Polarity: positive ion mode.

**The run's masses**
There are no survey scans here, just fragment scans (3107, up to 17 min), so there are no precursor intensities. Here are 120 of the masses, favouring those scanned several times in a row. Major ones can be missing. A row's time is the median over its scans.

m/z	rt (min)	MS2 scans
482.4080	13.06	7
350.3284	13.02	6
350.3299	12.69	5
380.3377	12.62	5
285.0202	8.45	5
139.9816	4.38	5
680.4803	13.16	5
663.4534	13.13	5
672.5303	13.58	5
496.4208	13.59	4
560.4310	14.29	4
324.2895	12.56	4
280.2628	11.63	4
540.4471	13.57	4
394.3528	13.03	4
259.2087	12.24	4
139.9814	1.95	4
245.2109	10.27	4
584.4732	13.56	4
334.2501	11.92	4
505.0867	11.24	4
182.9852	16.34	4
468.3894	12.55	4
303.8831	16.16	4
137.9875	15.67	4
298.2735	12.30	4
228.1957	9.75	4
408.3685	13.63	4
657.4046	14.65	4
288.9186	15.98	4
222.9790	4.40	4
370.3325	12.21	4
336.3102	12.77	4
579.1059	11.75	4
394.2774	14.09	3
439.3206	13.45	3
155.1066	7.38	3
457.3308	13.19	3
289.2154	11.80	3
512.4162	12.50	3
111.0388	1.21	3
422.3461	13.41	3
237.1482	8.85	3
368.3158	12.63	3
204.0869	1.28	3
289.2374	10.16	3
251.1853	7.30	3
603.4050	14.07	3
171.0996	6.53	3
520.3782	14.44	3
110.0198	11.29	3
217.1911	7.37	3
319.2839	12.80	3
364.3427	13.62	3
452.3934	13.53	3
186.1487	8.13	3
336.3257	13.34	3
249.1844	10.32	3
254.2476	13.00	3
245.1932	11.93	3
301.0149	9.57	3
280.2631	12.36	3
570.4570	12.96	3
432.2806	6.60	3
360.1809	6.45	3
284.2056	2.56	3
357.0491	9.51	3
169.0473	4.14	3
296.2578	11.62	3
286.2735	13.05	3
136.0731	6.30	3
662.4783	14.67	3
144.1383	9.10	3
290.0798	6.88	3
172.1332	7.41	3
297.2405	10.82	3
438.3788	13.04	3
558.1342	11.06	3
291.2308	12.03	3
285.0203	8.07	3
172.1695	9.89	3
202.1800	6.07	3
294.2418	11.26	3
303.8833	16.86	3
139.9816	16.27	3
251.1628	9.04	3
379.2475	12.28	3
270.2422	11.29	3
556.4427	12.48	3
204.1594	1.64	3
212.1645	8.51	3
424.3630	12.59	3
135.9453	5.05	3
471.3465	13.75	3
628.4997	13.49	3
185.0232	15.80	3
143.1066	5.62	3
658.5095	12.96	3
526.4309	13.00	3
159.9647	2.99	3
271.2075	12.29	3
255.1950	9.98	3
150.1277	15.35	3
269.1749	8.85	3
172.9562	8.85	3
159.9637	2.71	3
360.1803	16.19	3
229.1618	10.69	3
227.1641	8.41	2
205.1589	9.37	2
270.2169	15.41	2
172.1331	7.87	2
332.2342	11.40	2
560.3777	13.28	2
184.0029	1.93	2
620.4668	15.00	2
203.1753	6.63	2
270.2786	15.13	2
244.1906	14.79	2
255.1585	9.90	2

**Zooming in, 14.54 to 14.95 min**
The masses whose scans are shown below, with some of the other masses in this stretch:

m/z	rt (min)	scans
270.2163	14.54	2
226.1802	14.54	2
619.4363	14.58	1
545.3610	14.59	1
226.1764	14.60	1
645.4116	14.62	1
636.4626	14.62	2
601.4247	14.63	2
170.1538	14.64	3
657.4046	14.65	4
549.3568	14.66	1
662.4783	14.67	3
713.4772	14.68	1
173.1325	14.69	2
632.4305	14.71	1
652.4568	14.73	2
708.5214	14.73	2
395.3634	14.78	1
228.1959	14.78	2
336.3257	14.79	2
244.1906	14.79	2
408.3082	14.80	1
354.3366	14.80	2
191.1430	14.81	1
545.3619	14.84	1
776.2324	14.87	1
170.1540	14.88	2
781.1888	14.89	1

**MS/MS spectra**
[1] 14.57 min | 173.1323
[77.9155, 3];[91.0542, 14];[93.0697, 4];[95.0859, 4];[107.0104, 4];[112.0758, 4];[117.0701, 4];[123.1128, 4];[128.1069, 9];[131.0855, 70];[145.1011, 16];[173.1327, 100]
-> Ion formula C13H17+; adduct and structure open.
Peak assignments:
  91.0542: C7H7+
  93.0697: C7H9+
  95.0859: C7H11+
  117.0701: C9H9+
  131.0855: C10H11+
  145.1011: C11H13+
  173.1327: C13H17+ (precursor)

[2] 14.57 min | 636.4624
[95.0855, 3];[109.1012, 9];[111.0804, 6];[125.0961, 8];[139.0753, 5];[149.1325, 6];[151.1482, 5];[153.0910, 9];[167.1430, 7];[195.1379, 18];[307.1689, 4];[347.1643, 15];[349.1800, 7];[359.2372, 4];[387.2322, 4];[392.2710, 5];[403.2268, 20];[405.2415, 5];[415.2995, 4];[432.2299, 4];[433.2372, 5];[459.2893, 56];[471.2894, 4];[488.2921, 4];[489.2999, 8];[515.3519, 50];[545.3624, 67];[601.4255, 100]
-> C40H62NO5+; most likely C40H58O5 as [M+NH4]+. No structure assigned. Some main peaks are unassigned, so the spectrum may be mixed.

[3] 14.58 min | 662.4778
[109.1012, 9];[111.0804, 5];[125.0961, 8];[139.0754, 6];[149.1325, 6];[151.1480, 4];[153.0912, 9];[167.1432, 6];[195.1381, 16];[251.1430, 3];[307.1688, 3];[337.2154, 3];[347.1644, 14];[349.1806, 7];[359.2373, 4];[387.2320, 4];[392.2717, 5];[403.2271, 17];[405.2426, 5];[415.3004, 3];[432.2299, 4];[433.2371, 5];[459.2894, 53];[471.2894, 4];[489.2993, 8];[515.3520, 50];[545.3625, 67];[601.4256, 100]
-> Ion formula probably C42H64NO5+.
Peak assignments:
  109.1012: C8H13+
  111.0804: C7H11O+
  125.0961: C8H13O+
  139.0754: C8H11O2+
  149.1325: C11H17+
  151.1480: C11H19+
  153.0912: C9H13O2+
  167.1432: C11H19O+
  195.1381: C12H19O2+
  347.1644: C23H23O3+
  349.1806: C23H25O3+
  359.2373: C26H31O+
  403.2271: C27H31O3+
  405.2426: C27H33O3+
  433.2371: C28H33O4+
  459.2894: C31H39O3+
  489.2993: C32H41O4+
  515.3520: C35H47O3+
  545.3625: C36H49O4+
  601.4256: C40H57O4+

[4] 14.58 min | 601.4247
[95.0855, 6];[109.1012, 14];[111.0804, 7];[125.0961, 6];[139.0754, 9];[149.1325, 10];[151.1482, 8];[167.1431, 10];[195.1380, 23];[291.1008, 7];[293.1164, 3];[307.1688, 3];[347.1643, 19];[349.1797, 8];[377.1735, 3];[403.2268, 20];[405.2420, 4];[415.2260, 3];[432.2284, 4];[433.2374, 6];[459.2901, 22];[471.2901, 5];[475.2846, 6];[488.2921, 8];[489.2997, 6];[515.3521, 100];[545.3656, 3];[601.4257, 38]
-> Comes out with scan 2, and the two masses fit one molecule, C40H58O5, as [M+NH4]+ there and [M+H-H2O]+ here. So this ion is probably C40H57O4+.
Peak assignments:
  95.0855: C7H11+
  109.1012: C8H13+
  111.0804: C7H11O+
  125.0961: C8H13O+
  139.0754: C8H11O2+
  149.1325: C11H17+
  151.1482: C11H19+
  167.1431: C11H19O+
  195.1380: C12H19O2+
  291.1008: C19H15O3+
  347.1643: C23H23O3+
  349.1797: C23H25O3+
  403.2268: C27H31O3+
  405.2420: C27H33O3+
  433.2374: C28H33O4+
  459.2901: C31H39O3+
  471.2901: C32H39O3+
  475.2846: C31H39O4+
  489.2997: C32H41O4+
  515.3521: C35H47O3+
  601.4257: C40H57O4+ (precursor)

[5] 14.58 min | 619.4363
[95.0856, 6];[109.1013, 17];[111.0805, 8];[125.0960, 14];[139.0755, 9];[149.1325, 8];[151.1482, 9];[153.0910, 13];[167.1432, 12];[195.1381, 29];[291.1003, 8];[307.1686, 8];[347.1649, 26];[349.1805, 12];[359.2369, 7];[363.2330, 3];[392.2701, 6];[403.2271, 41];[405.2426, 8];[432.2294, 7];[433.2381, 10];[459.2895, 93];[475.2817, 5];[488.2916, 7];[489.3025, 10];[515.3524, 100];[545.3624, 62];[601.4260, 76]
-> Appears at about the same time as scan 2, and together they fit one molecule, C40H58O5, as [M+NH4]+ there and [M+H]+ here. That would make the ion C40H59O5+.
Peak assignments:
  95.0856: C7H11+
  109.1013: C8H13+
  111.0805: C7H11O+
  125.0960: C8H13O+
  139.0755: C8H11O2+
  149.1325: C11H17+
  151.1482: C11H19+
  153.0910: C9H13O2+
  167.1432: C11H19O+
  195.1381: C12H19O2+
  291.1003: C19H15O3+
  307.1686: C21H23O2+
  347.1649: C23H23O3+
  349.1805: C23H25O3+
  359.2369: C26H31O+
  403.2271: C27H31O3+
  405.2426: C27H33O3+
  433.2381: C28H33O4+
  459.2895: C31H39O3+
  475.2817: C31H39O4+
  489.3025: C32H41O4+
  515.3524: C35H47O3+
  545.3624: C36H49O4+
  601.4260: C40H57O4+

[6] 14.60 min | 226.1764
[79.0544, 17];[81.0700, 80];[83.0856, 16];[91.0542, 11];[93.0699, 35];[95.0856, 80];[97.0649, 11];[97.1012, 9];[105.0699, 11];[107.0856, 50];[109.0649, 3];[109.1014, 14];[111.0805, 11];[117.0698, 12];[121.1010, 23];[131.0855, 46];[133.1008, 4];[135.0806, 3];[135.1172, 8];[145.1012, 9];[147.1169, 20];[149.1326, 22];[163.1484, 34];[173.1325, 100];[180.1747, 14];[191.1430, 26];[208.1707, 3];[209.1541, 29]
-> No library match. Formula: undetermined.

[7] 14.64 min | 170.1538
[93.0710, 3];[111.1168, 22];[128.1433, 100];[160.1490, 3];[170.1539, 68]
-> C10H20NO+; most likely C10H19NO as [M+H]+. No structure assigned.
Peak assignments:
  111.1168: C8H15+
  128.1433: C8H18N+
  170.1539: C10H20NO+ (precursor)

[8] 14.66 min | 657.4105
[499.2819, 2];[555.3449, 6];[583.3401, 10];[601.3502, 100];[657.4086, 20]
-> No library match. Candidate ion formulas, none certain: C35H62O9P+ 0.23; C37H57N2O8+ 0.09. Neutral losses: C4H8 to 601.3502.

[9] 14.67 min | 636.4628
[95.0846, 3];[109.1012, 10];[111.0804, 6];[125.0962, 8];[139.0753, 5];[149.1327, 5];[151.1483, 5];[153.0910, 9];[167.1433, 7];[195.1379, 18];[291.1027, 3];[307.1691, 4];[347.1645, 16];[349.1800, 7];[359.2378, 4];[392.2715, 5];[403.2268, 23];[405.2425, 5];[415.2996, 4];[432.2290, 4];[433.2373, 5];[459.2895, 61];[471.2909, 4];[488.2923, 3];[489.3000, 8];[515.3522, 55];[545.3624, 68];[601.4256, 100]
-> C40H62NO5+; most likely C40H58O5 as [M+NH4]+. No structure assigned. Some main peaks are unassigned, so the spectrum may be mixed.

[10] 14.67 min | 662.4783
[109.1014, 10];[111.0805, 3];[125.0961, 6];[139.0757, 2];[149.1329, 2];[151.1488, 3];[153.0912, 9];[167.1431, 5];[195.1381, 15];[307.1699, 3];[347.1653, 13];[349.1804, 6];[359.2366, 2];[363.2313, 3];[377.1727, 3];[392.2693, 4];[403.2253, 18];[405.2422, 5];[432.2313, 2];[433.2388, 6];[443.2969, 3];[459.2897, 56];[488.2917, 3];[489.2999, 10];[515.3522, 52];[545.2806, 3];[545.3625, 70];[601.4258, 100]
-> Ion formula probably C42H64NO5+.
Peak assignments:
  109.1014: C8H13+
  125.0961: C8H13O+
  153.0912: C9H13O2+
  167.1431: C11H19O+
  195.1381: C12H19O2+
  347.1653: C23H23O3+
  349.1804: C23H25O3+
  403.2253: C27H31O3+
  405.2422: C27H33O3+
  433.2388: C28H33O4+
  459.2897: C31H39O3+
  489.2999: C32H41O4+
  515.3522: C35H47O3+
  545.3625: C36H49O4+
  601.4258: C40H57O4+

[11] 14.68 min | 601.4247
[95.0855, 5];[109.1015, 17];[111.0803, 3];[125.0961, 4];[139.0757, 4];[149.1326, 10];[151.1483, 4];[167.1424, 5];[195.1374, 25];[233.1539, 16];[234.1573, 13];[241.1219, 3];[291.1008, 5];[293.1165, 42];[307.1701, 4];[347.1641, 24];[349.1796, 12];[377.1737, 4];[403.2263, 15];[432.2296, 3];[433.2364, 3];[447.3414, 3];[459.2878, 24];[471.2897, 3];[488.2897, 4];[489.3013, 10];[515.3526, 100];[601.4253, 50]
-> Appears at about the same time as scan 2, and together they fit one molecule, C40H58O5, as [M+NH4]+ there and [M+H-H2O]+ here. The ion is then C40H57O4+.
Peak assignments:
  95.0855: C7H11+
  109.1015: C8H13+
  125.0961: C8H13O+
  139.0757: C8H11O2+
  149.1326: C11H17+
  167.1424: C11H19O+
  195.1374: C12H19O2+
  233.1539: C15H21O2+
  291.1008: C19H15O3+
  293.1165: C19H17O3+
  307.1701: C21H23O2+
  347.1641: C23H23O3+
  349.1796: C23H25O3+
  403.2263: C27H31O3+
  459.2878: C31H39O3+
  489.3013: C32H41O4+
  515.3526: C35H47O3+
  601.4253: C40H57O4+ (precursor)

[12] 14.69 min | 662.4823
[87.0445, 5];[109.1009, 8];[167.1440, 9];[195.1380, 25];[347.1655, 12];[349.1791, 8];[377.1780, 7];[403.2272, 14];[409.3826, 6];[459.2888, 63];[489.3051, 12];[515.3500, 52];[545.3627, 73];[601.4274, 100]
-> Ion formula probably C42H64NO5+.
Peak assignments:
  87.0445: C4H7O2+
  109.1009: C8H13+
  195.1380: C12H19O2+
  347.1655: C23H23O3+
  349.1791: C23H25O3+
  403.2272: C27H31O3+
  409.3826: C30H49+
  459.2888: C31H39O3+
  515.3500: C35H47O3+
  545.3627: C36H49O4+
  601.4274: C40H57O4+

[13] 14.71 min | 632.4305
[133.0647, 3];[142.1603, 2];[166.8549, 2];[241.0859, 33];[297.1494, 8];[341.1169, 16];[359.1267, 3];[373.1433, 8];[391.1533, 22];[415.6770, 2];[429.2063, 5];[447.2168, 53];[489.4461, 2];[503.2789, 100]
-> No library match. Candidate ion formulas, none certain: C40H58NO5+ 0.59. Assuming C40H58NO5+: peaks explained: 503.2789 C32H39O5+, 447.2168 C28H31O5+, 391.1533 C24H23O5+, 341.1169 C23H17O3+, 297.1494 C19H21O3+, 241.0859 C15H13O3+.

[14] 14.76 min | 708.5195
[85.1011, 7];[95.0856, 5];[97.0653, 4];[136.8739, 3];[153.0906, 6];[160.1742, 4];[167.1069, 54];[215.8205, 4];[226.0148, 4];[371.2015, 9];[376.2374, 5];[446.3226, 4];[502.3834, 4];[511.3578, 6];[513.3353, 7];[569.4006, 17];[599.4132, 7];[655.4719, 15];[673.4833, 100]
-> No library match. Formula: undetermined. Neutral losses: H2O + NH3 to 673.4833. Small ions: 95.0856 C7H11+, 85.1011 C6H13+.

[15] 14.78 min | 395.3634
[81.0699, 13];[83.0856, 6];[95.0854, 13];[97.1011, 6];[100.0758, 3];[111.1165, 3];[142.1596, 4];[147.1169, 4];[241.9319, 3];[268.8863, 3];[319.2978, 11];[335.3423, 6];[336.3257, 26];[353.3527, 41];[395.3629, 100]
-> Ion formula C24H47N2O2+; adduct and structure open.
Peak assignments:
  81.0699: C6H9+
  83.0856: C6H11+
  95.0854: C7H11+
  97.1011: C7H13+
  100.0758: C5H10NO+
  111.1165: C8H15+
  142.1596: C9H20N+
  147.1169: C11H15+
  319.2978: C22H39O+
  335.3423: C22H43N2+
  336.3257: C22H42NO+
  353.3527: C22H45N2O+
  395.3629: C24H47N2O2+ (precursor)

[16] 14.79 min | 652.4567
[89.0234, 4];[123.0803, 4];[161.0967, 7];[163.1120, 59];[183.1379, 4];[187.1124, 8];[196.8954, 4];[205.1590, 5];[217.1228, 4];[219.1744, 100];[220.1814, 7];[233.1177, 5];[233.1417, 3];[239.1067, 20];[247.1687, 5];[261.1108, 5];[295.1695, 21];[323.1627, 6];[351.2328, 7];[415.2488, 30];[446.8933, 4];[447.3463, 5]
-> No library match. Candidate ion formulas, none certain: C40H62NO6+ 0.47. Small ions: 163.1120 C11H15O+.

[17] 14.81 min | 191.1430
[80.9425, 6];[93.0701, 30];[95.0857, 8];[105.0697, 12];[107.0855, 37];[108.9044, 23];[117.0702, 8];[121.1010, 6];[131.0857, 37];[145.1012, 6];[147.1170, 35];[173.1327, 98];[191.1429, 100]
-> Ion formula C13H19O+; adduct and structure open.
Peak assignments:
  93.0701: C7H9+
  95.0857: C7H11+
  105.0697: C8H9+
  107.0855: C8H11+
  117.0702: C9H9+
  121.1010: C9H13+
  131.0857: C10H11+
  145.1012: C11H13+
  147.1170: C11H15+
  173.1327: C13H17+
  191.1429: C13H19O+ (precursor)

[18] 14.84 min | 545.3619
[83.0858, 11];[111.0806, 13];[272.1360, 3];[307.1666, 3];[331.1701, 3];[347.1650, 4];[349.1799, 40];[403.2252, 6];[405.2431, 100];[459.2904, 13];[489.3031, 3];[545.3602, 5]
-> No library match. Candidate ion formulas, none certain: C36H49O4+ 0.74. The first would be C36H48O4 as [M+H]+. Assuming C36H49O4+: peaks explained: 459.2904 C31H39O3+, 405.2431 C27H33O3+, 403.2252 C27H31O3+, 349.1799 C23H25O3+, 111.0806 C7H11O+, 83.0858 C6H11+.

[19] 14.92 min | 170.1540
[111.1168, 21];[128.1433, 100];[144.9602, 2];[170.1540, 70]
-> C10H20NO+; most likely C10H19NO as [M+H]+. No structure assigned.
Peak assignments:
  111.1168: C8H15+
  128.1433: C8H18N+
  170.1540: C10H20NO+ (precursor)

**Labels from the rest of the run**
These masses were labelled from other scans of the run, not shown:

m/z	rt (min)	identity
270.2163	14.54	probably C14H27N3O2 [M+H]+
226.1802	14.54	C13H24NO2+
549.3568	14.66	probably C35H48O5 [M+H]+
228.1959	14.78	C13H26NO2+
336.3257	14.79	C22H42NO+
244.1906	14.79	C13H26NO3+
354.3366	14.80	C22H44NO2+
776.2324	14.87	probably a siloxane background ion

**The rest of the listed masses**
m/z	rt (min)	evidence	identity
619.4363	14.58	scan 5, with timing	probably [M+H]+ of the molecule that gives 636.4626 (C40H58O5)
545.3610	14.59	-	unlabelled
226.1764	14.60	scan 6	unlabelled
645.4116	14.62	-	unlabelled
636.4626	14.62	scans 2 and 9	probably C40H58O5 [M+NH4]+ (the spectrum may be mixed)
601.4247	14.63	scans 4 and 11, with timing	probably [M+H-H2O]+ of the molecule that gives 636.4626 (C40H58O5)
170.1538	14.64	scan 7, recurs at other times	probably C10H19NO [M+H]+ (perhaps background, or a peak's tail)
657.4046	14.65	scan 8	unlabelled
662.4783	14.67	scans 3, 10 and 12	tentatively C42H64NO5+
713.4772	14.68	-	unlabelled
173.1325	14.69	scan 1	C13H17+
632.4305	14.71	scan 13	unlabelled
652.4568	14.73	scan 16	unlabelled
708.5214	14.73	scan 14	unlabelled
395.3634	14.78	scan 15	C24H47N2O2+
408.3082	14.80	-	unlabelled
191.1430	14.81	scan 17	C13H19O+
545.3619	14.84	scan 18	unlabelled
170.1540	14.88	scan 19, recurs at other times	probably C10H19NO [M+H]+ (perhaps background, or a peak's tail)
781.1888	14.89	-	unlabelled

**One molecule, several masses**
- At 14.62 min, 3 masses probably come from one molecule, C40H58O5: 636.4626 [M+NH4]+, 619.4363 [M+H]+ and 601.4247 [M+H-H2O]+.